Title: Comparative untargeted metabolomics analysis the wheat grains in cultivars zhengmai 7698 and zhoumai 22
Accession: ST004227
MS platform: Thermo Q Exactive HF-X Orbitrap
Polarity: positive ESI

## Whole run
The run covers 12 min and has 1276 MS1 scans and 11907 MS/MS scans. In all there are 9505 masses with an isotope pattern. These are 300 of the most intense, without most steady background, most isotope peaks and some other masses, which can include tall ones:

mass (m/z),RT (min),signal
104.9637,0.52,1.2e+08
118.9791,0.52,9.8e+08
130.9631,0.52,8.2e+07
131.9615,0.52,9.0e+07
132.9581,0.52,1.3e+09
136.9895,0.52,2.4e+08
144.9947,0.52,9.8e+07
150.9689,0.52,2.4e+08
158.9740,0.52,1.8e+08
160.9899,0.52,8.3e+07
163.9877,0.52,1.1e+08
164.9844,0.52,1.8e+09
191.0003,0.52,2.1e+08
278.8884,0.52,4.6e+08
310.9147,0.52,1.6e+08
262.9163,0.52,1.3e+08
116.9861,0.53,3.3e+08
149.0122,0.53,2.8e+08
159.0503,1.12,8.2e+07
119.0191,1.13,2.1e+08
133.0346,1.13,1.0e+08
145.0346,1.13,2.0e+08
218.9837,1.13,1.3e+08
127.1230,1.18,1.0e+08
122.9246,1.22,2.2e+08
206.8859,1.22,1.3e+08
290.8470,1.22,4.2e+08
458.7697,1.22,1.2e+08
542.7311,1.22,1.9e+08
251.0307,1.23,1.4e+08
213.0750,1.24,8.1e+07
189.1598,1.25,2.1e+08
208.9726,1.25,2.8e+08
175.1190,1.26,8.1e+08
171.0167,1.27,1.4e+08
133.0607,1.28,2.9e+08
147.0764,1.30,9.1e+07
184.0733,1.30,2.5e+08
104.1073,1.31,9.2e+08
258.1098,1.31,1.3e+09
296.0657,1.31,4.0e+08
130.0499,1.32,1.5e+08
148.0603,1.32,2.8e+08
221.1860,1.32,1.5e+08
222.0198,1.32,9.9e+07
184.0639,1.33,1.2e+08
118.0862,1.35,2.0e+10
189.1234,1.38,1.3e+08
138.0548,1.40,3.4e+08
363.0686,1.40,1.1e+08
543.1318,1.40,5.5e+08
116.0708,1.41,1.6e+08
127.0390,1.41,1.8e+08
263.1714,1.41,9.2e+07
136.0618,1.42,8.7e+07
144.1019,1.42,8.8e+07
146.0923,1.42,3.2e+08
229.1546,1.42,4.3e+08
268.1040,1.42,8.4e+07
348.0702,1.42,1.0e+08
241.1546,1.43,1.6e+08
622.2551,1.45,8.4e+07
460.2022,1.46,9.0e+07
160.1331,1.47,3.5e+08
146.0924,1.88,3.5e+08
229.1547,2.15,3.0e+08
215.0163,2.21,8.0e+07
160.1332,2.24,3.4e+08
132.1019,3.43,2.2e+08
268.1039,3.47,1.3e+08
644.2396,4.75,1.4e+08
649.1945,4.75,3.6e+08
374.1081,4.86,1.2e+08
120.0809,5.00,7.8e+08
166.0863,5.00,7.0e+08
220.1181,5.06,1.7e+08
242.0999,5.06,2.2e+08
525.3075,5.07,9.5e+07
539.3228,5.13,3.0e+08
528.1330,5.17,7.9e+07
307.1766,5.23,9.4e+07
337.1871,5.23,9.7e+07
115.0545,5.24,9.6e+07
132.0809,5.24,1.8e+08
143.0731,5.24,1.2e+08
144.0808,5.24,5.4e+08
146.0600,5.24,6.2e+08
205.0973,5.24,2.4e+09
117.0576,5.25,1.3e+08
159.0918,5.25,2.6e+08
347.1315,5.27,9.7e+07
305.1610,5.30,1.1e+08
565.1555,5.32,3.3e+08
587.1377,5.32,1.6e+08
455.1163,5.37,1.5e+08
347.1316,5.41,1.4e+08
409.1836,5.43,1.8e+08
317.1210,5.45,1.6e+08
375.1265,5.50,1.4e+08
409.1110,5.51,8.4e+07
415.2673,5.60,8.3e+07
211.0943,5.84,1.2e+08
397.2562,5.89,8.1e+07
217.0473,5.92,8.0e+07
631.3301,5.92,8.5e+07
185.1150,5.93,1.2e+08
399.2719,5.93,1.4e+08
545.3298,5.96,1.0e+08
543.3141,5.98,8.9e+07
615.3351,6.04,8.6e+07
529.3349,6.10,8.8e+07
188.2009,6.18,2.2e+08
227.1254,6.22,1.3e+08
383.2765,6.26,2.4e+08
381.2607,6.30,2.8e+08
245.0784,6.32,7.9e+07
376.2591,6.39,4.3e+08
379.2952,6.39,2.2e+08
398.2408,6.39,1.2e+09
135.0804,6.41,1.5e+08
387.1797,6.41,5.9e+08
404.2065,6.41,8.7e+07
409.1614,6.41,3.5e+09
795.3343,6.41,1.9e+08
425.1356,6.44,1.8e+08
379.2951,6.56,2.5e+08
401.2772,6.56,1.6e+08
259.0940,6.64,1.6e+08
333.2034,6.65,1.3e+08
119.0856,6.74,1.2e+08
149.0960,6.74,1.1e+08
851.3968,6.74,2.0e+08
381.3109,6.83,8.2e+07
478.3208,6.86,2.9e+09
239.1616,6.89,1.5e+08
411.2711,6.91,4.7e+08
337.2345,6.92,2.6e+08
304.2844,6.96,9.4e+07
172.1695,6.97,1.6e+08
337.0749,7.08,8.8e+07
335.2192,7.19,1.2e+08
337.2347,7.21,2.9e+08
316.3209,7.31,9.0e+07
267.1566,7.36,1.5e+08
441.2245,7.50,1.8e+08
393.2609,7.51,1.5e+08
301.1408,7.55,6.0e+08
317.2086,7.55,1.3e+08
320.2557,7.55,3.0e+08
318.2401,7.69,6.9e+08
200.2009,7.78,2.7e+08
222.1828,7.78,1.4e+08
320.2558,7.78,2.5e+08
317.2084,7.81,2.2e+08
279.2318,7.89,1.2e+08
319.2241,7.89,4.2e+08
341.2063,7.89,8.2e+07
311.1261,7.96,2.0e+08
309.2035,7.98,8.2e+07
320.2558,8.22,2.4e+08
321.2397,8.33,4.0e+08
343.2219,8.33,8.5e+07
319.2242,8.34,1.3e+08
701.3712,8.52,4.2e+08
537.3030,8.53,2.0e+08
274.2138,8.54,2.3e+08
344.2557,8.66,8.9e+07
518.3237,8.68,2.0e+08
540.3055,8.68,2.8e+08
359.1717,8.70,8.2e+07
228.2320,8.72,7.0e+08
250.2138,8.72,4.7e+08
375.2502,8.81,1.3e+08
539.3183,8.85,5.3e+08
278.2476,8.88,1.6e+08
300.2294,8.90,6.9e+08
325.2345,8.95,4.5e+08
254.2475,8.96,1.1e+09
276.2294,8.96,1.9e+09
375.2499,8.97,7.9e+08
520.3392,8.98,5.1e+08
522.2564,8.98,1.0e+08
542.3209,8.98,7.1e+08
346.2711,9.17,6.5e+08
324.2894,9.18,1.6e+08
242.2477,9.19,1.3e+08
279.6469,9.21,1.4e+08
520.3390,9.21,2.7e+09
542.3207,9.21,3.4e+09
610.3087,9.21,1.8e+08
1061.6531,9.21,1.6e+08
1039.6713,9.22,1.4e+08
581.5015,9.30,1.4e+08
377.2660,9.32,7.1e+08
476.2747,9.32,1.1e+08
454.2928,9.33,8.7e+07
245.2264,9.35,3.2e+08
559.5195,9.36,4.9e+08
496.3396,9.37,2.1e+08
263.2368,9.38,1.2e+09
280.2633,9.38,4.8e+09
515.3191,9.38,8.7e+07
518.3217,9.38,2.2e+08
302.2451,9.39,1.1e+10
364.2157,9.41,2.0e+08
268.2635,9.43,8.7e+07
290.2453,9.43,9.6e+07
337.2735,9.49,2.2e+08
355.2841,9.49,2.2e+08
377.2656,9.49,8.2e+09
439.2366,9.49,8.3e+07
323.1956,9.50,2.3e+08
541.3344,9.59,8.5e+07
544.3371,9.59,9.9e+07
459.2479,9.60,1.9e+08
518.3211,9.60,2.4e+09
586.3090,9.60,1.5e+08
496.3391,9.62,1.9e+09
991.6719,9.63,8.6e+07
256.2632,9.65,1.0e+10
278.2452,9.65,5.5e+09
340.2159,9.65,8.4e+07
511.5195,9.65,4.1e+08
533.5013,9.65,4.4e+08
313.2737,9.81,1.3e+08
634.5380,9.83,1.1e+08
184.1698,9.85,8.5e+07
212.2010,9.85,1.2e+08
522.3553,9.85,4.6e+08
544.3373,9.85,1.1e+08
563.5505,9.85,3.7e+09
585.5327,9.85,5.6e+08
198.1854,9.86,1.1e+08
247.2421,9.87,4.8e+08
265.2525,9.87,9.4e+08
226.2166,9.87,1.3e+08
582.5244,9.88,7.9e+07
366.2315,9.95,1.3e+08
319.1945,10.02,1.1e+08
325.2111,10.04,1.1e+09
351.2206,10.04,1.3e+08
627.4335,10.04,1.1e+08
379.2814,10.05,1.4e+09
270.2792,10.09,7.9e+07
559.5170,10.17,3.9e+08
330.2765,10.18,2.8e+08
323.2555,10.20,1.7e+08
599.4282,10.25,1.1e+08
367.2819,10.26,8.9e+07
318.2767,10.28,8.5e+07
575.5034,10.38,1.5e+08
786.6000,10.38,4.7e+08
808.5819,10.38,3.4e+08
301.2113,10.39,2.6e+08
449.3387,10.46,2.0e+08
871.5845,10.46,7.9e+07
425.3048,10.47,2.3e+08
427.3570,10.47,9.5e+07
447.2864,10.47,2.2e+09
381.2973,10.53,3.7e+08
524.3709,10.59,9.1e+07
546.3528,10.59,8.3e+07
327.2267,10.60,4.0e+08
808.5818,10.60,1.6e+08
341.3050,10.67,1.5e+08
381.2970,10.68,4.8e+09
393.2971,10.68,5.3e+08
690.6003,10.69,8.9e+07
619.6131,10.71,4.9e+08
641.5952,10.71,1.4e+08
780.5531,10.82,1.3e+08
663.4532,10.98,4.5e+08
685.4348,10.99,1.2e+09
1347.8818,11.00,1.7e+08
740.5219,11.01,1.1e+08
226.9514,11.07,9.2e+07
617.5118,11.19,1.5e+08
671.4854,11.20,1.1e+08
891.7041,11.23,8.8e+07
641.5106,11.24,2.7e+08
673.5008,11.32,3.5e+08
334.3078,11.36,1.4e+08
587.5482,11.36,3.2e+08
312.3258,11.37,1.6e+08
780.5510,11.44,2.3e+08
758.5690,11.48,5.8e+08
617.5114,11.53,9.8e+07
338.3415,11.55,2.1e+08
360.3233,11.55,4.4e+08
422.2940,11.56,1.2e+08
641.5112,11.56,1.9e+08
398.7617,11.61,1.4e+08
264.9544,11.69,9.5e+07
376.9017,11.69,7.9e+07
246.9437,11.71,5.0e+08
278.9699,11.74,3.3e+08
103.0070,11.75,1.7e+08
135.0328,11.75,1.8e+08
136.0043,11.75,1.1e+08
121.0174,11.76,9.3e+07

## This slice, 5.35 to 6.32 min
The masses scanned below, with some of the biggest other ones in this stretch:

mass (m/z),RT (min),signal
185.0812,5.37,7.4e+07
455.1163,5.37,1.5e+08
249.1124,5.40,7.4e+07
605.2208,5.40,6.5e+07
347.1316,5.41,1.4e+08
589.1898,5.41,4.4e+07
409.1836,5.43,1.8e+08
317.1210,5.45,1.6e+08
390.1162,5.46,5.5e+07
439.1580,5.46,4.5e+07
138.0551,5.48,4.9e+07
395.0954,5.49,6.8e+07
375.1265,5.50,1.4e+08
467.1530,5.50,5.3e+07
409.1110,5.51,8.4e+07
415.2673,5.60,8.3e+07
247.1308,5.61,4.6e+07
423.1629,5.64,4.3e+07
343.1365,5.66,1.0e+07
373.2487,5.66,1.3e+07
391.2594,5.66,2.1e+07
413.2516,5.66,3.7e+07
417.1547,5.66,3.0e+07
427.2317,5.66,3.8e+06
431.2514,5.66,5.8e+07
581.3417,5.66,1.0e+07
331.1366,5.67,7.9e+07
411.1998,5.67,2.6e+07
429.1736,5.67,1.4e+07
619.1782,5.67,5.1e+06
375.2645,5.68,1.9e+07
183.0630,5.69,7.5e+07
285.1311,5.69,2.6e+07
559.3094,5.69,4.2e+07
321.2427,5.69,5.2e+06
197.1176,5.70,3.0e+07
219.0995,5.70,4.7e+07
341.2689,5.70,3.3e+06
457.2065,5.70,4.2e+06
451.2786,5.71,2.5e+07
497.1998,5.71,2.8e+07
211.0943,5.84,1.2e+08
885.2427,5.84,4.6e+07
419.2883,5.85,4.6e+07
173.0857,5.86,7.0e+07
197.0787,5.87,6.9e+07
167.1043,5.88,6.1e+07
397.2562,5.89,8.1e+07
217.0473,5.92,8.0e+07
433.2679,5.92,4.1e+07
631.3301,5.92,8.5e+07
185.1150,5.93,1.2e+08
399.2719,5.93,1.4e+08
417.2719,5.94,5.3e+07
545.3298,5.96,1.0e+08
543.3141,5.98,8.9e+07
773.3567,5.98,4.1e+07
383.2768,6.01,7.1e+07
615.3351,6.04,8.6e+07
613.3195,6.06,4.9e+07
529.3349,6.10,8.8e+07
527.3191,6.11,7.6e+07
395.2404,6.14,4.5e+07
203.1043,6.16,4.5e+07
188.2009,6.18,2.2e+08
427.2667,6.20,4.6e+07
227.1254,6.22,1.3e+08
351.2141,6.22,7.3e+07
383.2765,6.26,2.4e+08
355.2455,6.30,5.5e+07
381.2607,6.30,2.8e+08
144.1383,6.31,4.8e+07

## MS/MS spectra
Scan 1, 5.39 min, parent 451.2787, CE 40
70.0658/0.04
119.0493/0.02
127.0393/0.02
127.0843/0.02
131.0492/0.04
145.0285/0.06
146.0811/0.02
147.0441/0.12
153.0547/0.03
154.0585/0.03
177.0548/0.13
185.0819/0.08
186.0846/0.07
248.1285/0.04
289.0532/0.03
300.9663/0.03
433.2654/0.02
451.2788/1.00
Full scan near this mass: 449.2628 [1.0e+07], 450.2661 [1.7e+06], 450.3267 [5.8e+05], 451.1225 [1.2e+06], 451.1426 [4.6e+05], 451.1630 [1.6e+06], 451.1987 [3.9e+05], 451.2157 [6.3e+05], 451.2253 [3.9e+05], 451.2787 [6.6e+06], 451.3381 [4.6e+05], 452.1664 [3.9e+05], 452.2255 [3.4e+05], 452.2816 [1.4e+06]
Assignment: By mass alone: 146.0811 C6H12NO3+, 127.0393 C6H7O3+, 70.0658 C4H8N+. Formula: undetermined. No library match.

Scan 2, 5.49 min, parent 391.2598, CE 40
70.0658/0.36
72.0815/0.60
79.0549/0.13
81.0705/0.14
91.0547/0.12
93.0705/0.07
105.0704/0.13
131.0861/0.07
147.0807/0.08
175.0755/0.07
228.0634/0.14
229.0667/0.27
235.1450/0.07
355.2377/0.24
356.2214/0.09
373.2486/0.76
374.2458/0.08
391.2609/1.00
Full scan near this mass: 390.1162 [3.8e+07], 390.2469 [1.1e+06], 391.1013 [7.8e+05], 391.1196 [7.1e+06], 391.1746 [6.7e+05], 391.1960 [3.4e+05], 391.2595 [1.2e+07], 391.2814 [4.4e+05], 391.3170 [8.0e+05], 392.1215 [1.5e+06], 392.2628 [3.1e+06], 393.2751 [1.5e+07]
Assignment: Tentative composition C22H35N2O4+. Confidence 0.77.
Fragment ions:
391.2609 precursor
373.2486 C22H33N2O3+ loss of H2O
356.2214 C22H30NO3+ loss of H2O + NH3
355.2377 C22H31N2O2+ loss of 2 H2O
235.1450 C13H19N2O2+
175.0755 C11H11O2+
147.0807 C10H11O+
131.0861 C10H11+
105.0704 C8H9+
93.0705 C7H9+
91.0547 C7H7+
81.0705 C6H9+
79.0549 C6H7+
72.0815 C4H10N+
70.0658 C4H8N+

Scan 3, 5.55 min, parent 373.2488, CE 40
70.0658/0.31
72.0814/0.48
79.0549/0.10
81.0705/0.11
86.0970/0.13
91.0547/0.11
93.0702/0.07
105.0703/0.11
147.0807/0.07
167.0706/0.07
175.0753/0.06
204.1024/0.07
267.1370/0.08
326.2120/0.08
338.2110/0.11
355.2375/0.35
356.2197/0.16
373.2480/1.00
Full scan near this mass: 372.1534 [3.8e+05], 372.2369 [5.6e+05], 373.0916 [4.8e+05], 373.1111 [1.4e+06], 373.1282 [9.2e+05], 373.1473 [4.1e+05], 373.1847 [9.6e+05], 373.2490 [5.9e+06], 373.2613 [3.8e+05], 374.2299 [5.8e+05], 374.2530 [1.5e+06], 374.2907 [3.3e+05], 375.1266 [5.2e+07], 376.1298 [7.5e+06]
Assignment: The ion is C22H33N2O3+. Confidence 0.99.
Fragment ions:
373.2480 precursor
355.2375 C22H31N2O2+ loss of H2O
338.2110 C22H28NO2+ loss of H2O + NH3
326.2120 C21H28NO2+ loss of CH5NO
204.1024 C12H14NO2+
175.0753 C11H11O2+
167.0706 C9H11O3+
147.0807 C10H11O+
105.0703 C8H9+
93.0702 C7H9+
91.0547 C7H7+
86.0970 C5H12N+
81.0705 C6H9+
79.0549 C6H7+
72.0814 C4H10N+
70.0658 C4H8N+

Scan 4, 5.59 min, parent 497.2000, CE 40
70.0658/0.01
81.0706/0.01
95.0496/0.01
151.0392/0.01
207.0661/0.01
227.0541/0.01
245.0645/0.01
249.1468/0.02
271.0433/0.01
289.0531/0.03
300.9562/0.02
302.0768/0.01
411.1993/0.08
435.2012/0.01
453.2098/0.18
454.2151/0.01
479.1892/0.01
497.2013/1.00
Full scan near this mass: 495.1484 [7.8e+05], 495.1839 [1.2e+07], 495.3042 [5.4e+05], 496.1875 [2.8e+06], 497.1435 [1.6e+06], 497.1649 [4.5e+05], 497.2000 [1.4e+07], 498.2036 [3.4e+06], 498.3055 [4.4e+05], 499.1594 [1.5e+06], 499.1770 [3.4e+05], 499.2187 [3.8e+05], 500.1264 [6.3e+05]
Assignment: C22H34NaO11+; most likely C22H34O11 as [M+Na]+. No structure assigned. A better scan would help confirm this. Confidence 0.88.
Fragment ions:
497.2013 precursor
479.1892 C22H32NaO10+ loss of H2O
453.2098 C21H34NaO9+ loss of CO2
435.2012 C21H32NaO8+ loss of CH2O3
411.1993 C19H32NaO8+ loss of C3H2O3
289.0531 C9H14NaO9+
271.0433 C9H12NaO8+
249.1468 C13H22NaO3+
245.0645 C8H14NaO7+
227.0541 C8H12NaO6+
151.0392 C8H7O3+
95.0496 C6H7O+

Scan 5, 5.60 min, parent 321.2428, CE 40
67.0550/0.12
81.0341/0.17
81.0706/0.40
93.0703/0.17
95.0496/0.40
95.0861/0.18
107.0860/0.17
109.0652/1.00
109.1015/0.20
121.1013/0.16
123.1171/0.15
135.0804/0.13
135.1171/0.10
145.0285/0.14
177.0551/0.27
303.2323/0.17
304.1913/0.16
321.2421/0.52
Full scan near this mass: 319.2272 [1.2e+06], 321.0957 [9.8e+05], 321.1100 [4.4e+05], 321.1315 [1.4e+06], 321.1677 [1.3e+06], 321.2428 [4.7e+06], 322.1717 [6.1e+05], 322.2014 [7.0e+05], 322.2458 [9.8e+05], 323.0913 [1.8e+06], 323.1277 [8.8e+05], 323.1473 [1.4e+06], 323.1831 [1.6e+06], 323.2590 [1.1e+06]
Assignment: C20H33O3+; most likely C20H32O3 as [M+H]+. No structure assigned. Confidence 0.81.
Fragment ions:
321.2421 precursor
303.2323 C20H31O2+ loss of H2O
135.1171 C10H15+
135.0804 C9H11O+
123.1171 C9H15+
121.1013 C9H13+
109.1015 C8H13+
109.0652 C7H9O+
107.0860 C8H11+
95.0861 C7H11+
95.0496 C6H7O+
93.0703 C7H9+
81.0706 C6H9+
81.0341 C5H5O+
67.0550 C5H7+

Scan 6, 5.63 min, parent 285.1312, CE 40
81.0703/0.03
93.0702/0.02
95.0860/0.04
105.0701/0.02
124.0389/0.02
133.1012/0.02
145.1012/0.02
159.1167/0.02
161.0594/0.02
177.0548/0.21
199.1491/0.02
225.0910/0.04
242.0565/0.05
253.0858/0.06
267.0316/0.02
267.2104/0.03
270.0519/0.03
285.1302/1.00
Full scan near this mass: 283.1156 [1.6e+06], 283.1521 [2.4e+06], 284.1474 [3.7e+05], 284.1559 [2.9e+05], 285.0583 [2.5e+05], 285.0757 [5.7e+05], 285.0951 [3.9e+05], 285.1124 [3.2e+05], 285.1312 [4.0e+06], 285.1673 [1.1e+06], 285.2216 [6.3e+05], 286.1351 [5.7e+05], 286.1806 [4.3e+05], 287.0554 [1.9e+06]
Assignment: By mass alone: 159.1167 C12H15+, 145.1012 C11H13+, 133.1012 C10H13+, 105.0701 C8H9+, 95.0860 C7H11+, 93.0702 C7H9+, 81.0703 C6H9+. Formula: undetermined. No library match.

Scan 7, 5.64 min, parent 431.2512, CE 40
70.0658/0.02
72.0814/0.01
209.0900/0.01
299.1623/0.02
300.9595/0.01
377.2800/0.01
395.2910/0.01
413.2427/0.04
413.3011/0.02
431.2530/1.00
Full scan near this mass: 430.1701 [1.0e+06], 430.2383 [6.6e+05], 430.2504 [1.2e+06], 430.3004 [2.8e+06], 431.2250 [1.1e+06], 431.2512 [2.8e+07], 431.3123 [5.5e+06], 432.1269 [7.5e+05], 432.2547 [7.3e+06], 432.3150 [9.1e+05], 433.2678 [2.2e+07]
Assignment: Mass differences fit H2O to 413.2427. By mass alone: 72.0814 C4H10N+, 70.0658 C4H8N+. Formula: undetermined. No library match.

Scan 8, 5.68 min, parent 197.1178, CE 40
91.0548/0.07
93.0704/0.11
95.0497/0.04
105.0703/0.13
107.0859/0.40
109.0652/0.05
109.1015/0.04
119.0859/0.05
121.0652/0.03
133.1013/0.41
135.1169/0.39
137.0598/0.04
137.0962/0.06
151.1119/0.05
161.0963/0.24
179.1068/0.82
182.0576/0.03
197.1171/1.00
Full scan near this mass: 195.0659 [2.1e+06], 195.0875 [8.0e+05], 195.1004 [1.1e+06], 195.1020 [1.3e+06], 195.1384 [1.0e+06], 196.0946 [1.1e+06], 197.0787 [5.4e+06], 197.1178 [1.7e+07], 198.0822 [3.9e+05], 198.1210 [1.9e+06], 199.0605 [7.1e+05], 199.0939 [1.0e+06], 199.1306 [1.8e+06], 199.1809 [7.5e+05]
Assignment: Neutral formula C11H16O3 ([M+H]+); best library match Loliolide, SMILES CC1(C)CC(O)CC2(C)OC(=O)C=C12. Compound class: Organoheterocyclic compounds > Benzofurans.
Fragment ions:
197.1171 precursor
179.1068 C11H15O2+ loss of H2O
161.0963 C11H13O+ loss of 2 H2O
151.1119 C10H15O+ loss of CH2O2
137.0962 C9H13O+ loss of C2H4O2
137.0598 C8H9O2+ loss of C3H8O
135.1169 C10H15+ loss of CH2O3
133.1013 C10H13+ loss of CH2O2 + H2O
121.0652 C8H9O+ loss of C3H8O2
119.0859 C9H11+ loss of C2H6O3
109.1015 C8H13+ loss of C3H4O3
109.0652 C7H9O+ loss of C4H8O2
107.0859 C8H11+ loss of C3H6O3
105.0703 C8H9+ loss of C3H8O3
95.0497 C6H7O+
93.0704 C7H9+
91.0548 C7H7+

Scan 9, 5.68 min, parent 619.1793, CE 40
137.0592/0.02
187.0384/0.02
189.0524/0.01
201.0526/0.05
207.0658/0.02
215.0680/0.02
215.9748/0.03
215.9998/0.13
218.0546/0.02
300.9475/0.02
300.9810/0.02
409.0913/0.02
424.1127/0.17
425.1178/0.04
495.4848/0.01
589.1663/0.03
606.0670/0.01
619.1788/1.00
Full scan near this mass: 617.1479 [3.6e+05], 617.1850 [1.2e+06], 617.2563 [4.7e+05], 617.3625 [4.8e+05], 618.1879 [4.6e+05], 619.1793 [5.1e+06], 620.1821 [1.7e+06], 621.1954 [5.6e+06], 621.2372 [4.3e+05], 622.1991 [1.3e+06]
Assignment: C31H32NaO12+; most likely C31H32O12 as [M+Na]+. No structure assigned. Confidence 0.91.
Fragment ions:
619.1788 precursor
424.1127 C21H21NaO8+•
300.9810 C8H6NaO11+
218.0546 C10H11NaO4+•
215.0680 C11H12NaO3+
207.0658 C11H11O4+
201.0526 C10H10NaO3+
189.0524 C9H10NaO3+
137.0592 C8H9O2+
Possible structures for C31H32O12 [M+Na]+ (probability):
COc1cc(C(=O)C(CO)Oc2c(OC)cc(C3Oc4c(OC)cc(C=CC(=O)O)cc4C3CO)cc2OC)ccc1O (in silico) (13%)
something else (87%)

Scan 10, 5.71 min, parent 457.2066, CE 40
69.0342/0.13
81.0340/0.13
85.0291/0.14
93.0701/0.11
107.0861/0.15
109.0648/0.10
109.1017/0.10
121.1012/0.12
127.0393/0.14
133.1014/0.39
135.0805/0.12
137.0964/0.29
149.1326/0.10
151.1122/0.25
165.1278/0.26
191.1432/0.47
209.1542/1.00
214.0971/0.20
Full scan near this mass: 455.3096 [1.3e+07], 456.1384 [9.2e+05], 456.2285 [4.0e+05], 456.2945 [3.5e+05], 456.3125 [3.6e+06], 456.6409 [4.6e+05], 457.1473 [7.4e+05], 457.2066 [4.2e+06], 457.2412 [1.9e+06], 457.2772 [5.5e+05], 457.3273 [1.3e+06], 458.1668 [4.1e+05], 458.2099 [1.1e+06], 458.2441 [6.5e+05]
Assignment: C22H33O10+; most likely C22H32O10 as [M+H]+. No structure assigned. Confidence 0.91. Class: Fatty Acyls.
Fragment ions:
209.1542 C13H21O2+
191.1432 C13H19O+
165.1278 C11H17O+
151.1122 C10H15O+
149.1326 C11H17+
137.0964 C9H13O+
135.0805 C9H11O+
133.1014 C10H13+
127.0393 C6H7O3+
121.1012 C9H13+
109.1017 C8H13+
109.0648 C7H9O+
107.0861 C8H11+
93.0701 C7H9+
85.0291 C4H5O2+
81.0340 C5H5O+
69.0342 C4H5O+
Possible structures for C22H32O10 [M+H]+ (probability):
CC1=CC(=O)CC(C)(C)C1C=CC(C)OC1OC(COC(=O)CC(=O)O)C(O)C(O)C1O (in silico) (19%)
something else (81%)

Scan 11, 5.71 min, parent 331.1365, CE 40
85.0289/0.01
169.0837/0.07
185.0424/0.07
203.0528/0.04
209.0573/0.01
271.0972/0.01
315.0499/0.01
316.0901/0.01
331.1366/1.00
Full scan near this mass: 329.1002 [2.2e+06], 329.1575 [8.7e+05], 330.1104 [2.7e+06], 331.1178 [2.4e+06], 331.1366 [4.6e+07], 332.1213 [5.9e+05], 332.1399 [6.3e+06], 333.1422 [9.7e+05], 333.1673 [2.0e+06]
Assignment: C13H24NaO8+; most likely C13H24O8 as [M+Na]+. No structure assigned. Confidence 0.99.
Fragment ions:
331.1366 precursor
203.0528 C6H12NaO6+
185.0424 C6H10NaO5+
169.0837 C7H14NaO3+
85.0289 C4H5O2+

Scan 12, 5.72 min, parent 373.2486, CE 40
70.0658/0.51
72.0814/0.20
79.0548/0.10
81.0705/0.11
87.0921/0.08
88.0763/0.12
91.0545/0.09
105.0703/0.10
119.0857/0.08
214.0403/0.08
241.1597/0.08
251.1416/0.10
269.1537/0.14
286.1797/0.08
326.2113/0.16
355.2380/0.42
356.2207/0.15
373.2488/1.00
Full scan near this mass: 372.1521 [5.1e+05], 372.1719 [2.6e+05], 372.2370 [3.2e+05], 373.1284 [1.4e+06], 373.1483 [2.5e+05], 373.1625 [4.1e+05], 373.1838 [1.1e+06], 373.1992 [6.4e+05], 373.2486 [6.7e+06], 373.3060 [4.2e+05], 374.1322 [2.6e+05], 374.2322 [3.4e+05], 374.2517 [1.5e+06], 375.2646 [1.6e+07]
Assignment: Tentative composition C22H33N2O3+. Confidence 0.76.
Fragment ions:
373.2488 precursor
355.2380 C22H31N2O2+ loss of H2O
326.2113 C21H28NO2+ loss of CH5NO
286.1797 C18H24NO2+ loss of C4H9NO
269.1537 C18H21O2+
241.1597 C17H21O+
119.0857 C9H11+
105.0703 C8H9+
91.0545 C7H7+
88.0763 C4H10NO+
87.0921 C4H11N2+
81.0705 C6H9+
79.0548 C6H7+
72.0814 C4H10N+
70.0658 C4H8N+

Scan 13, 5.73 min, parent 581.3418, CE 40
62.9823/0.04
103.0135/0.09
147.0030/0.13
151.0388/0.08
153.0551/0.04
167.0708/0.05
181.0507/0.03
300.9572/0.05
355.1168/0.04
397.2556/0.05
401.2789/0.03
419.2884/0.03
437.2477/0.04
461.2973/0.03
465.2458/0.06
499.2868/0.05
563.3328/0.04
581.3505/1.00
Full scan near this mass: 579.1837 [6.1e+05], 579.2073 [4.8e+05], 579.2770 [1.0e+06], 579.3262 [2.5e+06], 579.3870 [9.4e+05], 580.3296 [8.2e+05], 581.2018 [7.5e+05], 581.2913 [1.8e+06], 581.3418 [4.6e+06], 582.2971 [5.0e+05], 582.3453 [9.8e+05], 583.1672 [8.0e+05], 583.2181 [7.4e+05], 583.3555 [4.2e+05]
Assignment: Mass differences fit H2O to 563.3328, C6H10O5 to 419.2884, C6H12O6 to 401.2789. By mass alone: 153.0551 C8H9O3+. Formula: undetermined. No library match.

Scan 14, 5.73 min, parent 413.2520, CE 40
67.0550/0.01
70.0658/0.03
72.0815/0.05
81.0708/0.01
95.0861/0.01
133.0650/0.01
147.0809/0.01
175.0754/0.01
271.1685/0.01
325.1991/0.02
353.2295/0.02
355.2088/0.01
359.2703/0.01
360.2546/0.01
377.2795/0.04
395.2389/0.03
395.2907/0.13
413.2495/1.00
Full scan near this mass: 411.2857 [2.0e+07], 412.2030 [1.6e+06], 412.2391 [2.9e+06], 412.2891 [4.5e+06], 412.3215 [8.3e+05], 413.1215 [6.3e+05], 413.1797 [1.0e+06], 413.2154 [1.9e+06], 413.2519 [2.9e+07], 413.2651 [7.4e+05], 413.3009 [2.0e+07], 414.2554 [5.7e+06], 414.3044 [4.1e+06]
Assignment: By mass alone: 95.0861 C7H11+, 81.0708 C6H9+, 72.0815 C4H10N+, 70.0658 C4H8N+, 67.0550 C5H7+. Formula: undetermined. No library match.

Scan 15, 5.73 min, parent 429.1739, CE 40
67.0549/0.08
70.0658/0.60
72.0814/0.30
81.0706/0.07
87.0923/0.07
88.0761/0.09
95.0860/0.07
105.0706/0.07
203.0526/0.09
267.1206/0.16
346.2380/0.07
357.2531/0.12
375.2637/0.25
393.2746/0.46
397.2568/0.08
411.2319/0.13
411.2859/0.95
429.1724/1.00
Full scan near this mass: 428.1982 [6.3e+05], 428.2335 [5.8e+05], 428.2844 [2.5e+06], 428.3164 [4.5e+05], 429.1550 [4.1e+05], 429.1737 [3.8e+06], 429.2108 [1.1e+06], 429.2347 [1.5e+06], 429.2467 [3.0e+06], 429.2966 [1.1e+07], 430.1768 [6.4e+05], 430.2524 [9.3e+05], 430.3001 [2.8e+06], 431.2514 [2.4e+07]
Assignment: By mass alone: 105.0706 C8H9+, 95.0860 C7H11+, 88.0761 C4H10NO+, 87.0923 C4H11N2+, 81.0706 C6H9+, 72.0814 C4H10N+, 70.0658 C4H8N+, 67.0549 C5H7+. Formula: undetermined. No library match. The spectrum may be mixed.

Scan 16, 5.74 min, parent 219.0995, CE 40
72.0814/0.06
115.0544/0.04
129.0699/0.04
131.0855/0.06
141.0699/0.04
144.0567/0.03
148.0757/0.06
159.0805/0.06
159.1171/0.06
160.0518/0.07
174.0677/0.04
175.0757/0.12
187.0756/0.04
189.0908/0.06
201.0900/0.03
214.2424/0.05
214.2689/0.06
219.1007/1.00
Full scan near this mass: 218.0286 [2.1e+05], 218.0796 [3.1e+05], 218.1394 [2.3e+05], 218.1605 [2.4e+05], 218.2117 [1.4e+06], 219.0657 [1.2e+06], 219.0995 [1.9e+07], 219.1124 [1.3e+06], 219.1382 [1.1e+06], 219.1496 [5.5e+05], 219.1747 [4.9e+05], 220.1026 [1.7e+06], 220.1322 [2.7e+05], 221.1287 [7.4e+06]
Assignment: Comes out with scan 8, and together they fit one molecule, C11H16O3, as [M+H]+ there and [M+Na]+ here. The ion is then C11H16NaO3+.

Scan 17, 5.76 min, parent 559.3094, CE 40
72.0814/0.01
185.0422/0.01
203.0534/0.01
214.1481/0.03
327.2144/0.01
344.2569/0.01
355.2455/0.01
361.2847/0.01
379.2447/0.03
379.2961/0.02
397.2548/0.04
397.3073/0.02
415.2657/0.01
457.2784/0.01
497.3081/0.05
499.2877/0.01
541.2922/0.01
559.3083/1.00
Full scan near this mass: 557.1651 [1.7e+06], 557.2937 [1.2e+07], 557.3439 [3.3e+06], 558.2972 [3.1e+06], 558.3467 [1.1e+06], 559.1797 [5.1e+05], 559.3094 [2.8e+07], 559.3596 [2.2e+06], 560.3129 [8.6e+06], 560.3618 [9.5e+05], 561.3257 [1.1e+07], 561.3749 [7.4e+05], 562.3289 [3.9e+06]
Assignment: By mass alone: 72.0814 C4H10N+. Formula: undetermined. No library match.

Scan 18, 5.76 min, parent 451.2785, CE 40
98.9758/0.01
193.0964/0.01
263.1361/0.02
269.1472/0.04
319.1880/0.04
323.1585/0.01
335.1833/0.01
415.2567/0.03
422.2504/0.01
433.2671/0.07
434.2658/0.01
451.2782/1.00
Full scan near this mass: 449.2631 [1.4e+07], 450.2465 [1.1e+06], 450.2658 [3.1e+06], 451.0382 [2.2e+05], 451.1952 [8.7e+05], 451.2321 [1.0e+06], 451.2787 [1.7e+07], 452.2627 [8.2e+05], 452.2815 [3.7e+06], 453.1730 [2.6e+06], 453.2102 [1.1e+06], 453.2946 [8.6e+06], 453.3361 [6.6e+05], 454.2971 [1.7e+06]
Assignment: Ranked ion formulas (unconfirmed): C22H40N2NaO6+, score 0.19. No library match.

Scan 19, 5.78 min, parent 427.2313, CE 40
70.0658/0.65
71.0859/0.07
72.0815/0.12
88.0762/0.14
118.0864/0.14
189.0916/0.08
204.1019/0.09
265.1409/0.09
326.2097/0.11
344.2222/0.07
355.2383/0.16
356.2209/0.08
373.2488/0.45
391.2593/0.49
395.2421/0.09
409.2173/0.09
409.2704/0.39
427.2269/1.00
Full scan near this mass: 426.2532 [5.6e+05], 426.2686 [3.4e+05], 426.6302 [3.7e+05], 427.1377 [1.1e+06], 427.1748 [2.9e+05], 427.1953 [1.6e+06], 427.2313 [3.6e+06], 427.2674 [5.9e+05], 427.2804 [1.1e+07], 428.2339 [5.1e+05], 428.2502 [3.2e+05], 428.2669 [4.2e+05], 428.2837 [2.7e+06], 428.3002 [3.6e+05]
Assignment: By mass alone: 118.0864 C5H12NO2+, 88.0762 C4H10NO+, 72.0815 C4H10N+, 71.0859 C5H11+, 70.0658 C4H8N+. Formula: undetermined. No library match. The spectrum may be mixed.

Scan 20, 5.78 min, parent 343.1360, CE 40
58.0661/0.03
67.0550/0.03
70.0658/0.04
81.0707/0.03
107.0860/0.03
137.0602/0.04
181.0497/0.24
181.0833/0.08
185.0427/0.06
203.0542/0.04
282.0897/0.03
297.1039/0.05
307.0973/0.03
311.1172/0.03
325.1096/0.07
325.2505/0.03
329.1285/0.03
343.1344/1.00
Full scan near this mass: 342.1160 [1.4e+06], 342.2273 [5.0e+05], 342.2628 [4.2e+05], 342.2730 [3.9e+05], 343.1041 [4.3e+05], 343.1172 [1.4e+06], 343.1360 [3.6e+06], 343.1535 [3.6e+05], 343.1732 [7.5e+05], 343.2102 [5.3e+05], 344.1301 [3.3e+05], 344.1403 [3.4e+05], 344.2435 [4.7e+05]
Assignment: Mass differences fit C6H10O5 to 181.0833. By mass alone: 107.0860 C8H11+, 81.0707 C6H9+, 70.0658 C4H8N+, 67.0550 C5H7+. Formula: undetermined. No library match. The spectrum may be mixed.

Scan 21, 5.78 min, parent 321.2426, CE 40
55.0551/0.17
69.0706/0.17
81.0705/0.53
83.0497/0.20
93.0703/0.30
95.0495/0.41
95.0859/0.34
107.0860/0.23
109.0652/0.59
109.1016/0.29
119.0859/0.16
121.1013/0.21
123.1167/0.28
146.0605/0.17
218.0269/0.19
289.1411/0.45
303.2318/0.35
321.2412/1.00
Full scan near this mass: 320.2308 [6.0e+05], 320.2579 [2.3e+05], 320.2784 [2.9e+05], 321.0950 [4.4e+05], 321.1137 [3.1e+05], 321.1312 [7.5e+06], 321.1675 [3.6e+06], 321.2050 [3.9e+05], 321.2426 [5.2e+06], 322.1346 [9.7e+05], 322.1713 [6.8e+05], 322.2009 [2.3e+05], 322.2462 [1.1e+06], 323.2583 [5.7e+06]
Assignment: C20H33O3+; most likely C20H32O3 as [M+H]+. No structure assigned. Confidence 0.82. The spectrum may be mixed.
Fragment ions:
321.2412 precursor
303.2318 C20H31O2+ loss of H2O
123.1167 C9H15+
121.1013 C9H13+
119.0859 C9H11+
109.1016 C8H13+
109.0652 C7H9O+
107.0860 C8H11+
95.0859 C7H11+
95.0495 C6H7O+
93.0703 C7H9+
83.0497 C5H7O+
81.0705 C6H9+
69.0706 C5H9+
55.0551 C4H7+

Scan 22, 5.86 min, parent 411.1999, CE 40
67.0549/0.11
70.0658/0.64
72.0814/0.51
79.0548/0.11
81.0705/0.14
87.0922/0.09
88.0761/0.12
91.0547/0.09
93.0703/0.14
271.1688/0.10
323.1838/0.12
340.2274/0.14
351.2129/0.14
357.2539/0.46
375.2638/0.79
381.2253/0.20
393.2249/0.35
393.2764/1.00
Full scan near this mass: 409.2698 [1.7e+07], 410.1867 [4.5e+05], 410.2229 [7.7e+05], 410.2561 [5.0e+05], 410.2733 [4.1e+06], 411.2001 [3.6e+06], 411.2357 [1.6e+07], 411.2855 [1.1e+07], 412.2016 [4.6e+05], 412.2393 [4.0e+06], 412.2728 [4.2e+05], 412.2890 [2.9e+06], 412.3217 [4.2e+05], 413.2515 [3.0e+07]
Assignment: By mass alone: 93.0703 C7H9+, 91.0547 C7H7+, 88.0761 C4H10NO+, 87.0922 C4H11N2+, 81.0705 C6H9+, 79.0548 C6H7+, 72.0814 C4H10N+, 70.0658 C4H8N+, 67.0549 C5H7+. Formula: undetermined. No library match. The spectrum may be mixed.

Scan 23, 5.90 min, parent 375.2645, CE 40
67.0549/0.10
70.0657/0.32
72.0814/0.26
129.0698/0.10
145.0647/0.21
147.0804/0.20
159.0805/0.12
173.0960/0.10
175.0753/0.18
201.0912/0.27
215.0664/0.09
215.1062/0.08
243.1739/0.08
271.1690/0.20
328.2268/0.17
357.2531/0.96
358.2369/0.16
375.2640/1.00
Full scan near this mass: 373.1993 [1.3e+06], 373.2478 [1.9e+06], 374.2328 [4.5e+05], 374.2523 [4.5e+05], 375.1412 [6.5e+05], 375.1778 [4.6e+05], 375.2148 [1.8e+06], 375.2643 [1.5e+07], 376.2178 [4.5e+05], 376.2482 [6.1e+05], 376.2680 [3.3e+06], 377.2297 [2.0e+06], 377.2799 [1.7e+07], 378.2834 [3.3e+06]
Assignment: The ion is C22H35N2O3+. Confidence 0.99.
Fragment ions:
375.2640 precursor
357.2531 C22H33N2O2+ loss of H2O
328.2268 C21H30NO2+ loss of CH5NO
271.1690 C18H23O2+
243.1739 C17H23O+
201.0912 C13H13O2+
175.0753 C11H11O2+
173.0960 C12H13O+
159.0805 C11H11O+
147.0804 C10H11O+
145.0647 C10H9O+
129.0698 C10H9+
72.0814 C4H10N+
70.0657 C4H8N+
67.0549 C5H7+

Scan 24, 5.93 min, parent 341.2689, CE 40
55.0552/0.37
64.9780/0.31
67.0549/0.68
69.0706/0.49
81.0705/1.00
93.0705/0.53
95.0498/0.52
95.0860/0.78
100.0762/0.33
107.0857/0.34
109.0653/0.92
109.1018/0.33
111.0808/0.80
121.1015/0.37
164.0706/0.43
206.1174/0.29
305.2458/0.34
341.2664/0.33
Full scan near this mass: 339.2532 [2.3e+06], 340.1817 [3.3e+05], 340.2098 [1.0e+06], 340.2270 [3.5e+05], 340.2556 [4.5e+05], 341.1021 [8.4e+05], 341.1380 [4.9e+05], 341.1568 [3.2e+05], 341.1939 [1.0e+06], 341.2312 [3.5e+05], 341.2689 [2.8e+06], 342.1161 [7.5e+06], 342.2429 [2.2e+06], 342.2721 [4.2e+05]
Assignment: By mass alone: 121.1015 C9H13+, 111.0808 C7H11O+, 109.1018 C8H13+, 109.0653 C7H9O+, 107.0857 C8H11+, 100.0762 C5H10NO+, 95.0860 C7H11+, 95.0498 C6H7O+, 93.0705 C7H9+, 81.0705 C6H9+, 69.0706 C5H9+, 67.0549 C5H7+. Formula: undetermined. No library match. The spectrum may be mixed.

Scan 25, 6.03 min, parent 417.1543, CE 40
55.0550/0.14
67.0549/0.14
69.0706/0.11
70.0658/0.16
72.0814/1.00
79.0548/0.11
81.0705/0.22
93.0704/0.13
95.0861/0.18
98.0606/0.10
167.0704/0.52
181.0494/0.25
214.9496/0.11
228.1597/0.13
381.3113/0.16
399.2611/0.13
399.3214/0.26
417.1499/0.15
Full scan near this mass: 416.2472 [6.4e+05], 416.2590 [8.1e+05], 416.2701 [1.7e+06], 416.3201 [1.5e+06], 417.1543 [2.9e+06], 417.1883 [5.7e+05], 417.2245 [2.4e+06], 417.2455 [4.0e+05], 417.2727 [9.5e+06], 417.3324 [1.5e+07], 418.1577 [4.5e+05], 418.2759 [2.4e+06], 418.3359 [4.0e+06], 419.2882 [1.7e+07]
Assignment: By mass alone: 98.0606 C5H8NO+, 95.0861 C7H11+, 93.0704 C7H9+, 81.0705 C6H9+, 79.0548 C6H7+, 72.0814 C4H10N+, 70.0658 C4H8N+, 69.0706 C5H9+, 67.0549 C5H7+, 55.0550 C4H7+. Formula: undetermined. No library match. The spectrum may be mixed.

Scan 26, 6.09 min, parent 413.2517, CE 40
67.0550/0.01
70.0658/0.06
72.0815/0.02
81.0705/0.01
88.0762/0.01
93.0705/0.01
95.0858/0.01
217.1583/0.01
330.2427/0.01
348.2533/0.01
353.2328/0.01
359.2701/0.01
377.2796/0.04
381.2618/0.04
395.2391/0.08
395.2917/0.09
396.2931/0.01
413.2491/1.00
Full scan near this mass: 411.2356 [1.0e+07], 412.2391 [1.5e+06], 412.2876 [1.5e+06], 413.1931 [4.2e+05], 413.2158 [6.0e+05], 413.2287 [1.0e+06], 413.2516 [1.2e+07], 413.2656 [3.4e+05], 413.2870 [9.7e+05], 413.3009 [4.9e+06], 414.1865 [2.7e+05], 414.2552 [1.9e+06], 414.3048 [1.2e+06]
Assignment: Mass differences fit C2H4O2 to 353.2328. By mass alone: 95.0858 C7H11+, 93.0705 C7H9+, 88.0762 C4H10NO+, 81.0705 C6H9+, 72.0815 C4H10N+, 70.0658 C4H8N+, 67.0550 C5H7+. Formula: undetermined. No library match.

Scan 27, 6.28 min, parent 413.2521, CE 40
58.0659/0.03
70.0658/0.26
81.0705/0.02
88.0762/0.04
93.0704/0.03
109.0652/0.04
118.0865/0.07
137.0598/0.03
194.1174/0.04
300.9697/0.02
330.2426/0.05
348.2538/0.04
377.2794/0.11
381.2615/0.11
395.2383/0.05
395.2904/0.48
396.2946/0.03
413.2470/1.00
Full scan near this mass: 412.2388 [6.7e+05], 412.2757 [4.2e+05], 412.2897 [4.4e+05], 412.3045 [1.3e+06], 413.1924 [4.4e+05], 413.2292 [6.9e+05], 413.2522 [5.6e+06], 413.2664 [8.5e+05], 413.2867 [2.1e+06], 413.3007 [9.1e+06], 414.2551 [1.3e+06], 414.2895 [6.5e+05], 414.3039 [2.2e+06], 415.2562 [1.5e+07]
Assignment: By mass alone: 118.0865 C5H12NO2+, 109.0652 C7H9O+, 93.0704 C7H9+, 88.0762 C4H10NO+, 70.0658 C4H8N+, 58.0659 C3H8N+. Formula: undetermined. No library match. The spectrum may be mixed.

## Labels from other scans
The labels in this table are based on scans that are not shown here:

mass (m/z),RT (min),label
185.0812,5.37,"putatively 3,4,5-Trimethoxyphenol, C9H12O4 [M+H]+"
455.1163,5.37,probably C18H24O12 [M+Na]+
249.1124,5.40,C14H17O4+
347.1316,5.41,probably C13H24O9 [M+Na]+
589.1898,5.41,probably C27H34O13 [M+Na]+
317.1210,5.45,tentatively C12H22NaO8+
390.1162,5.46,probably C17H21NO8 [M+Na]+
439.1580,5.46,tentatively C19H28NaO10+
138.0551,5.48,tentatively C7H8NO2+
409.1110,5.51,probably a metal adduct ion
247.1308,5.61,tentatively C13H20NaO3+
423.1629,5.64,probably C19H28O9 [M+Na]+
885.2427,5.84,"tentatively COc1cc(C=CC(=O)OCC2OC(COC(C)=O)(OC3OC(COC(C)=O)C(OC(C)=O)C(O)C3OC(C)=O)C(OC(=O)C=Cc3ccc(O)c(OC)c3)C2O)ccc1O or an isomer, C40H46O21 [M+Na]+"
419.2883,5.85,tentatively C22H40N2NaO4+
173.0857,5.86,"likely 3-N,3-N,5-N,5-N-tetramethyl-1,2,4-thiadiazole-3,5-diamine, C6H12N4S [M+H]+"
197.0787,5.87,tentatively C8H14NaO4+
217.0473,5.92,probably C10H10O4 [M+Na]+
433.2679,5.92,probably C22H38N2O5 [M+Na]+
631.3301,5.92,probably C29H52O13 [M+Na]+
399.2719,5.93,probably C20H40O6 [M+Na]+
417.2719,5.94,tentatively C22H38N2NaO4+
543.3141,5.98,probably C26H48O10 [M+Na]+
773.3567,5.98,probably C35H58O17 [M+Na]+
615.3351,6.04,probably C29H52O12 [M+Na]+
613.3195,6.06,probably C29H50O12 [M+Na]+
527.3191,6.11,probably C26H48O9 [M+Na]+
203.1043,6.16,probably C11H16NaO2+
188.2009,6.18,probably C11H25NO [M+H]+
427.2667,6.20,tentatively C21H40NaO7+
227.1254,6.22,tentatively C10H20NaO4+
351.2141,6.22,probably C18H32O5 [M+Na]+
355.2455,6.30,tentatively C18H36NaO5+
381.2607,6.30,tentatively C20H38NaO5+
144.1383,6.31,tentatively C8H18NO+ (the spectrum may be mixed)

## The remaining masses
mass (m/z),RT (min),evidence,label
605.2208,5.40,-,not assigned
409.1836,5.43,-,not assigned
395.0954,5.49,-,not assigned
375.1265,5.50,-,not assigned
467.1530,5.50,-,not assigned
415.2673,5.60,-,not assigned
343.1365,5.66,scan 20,not assigned
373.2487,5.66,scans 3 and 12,C22H33N2O3+
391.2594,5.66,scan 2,tentatively C22H35N2O4+
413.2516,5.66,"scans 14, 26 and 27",not assigned
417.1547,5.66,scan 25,not assigned
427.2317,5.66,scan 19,not assigned
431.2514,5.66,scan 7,not assigned
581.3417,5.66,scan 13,not assigned
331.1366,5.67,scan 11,probably C13H24O8 [M+Na]+
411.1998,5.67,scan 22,not assigned
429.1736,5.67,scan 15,not assigned
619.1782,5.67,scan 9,probably C31H32O12 [M+Na]+
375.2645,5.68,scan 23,C22H35N2O3+
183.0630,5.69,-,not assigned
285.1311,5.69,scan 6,not assigned
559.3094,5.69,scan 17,not assigned
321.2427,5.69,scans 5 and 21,probably C20H32O3 [M+H]+
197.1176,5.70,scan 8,"putatively Loliolide, C11H16O3 [M+H]+"
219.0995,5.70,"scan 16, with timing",probably [M+Na]+ of the molecule that gives 197.1176 (putatively Loliolide)
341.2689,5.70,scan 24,not assigned
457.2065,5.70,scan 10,probably C22H32O10 [M+H]+
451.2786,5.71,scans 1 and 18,not assigned
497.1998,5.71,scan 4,probably C22H34O11 [M+Na]+
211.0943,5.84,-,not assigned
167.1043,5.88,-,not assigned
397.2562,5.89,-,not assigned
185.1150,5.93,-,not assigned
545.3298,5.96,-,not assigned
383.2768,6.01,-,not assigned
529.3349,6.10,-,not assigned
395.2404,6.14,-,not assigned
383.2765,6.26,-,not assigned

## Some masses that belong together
- At 5.70 min, 2 masses probably come from one molecule, putatively Loliolide (C11H16O3): 197.1176 [M+H]+ and 219.0995 [M+Na]+.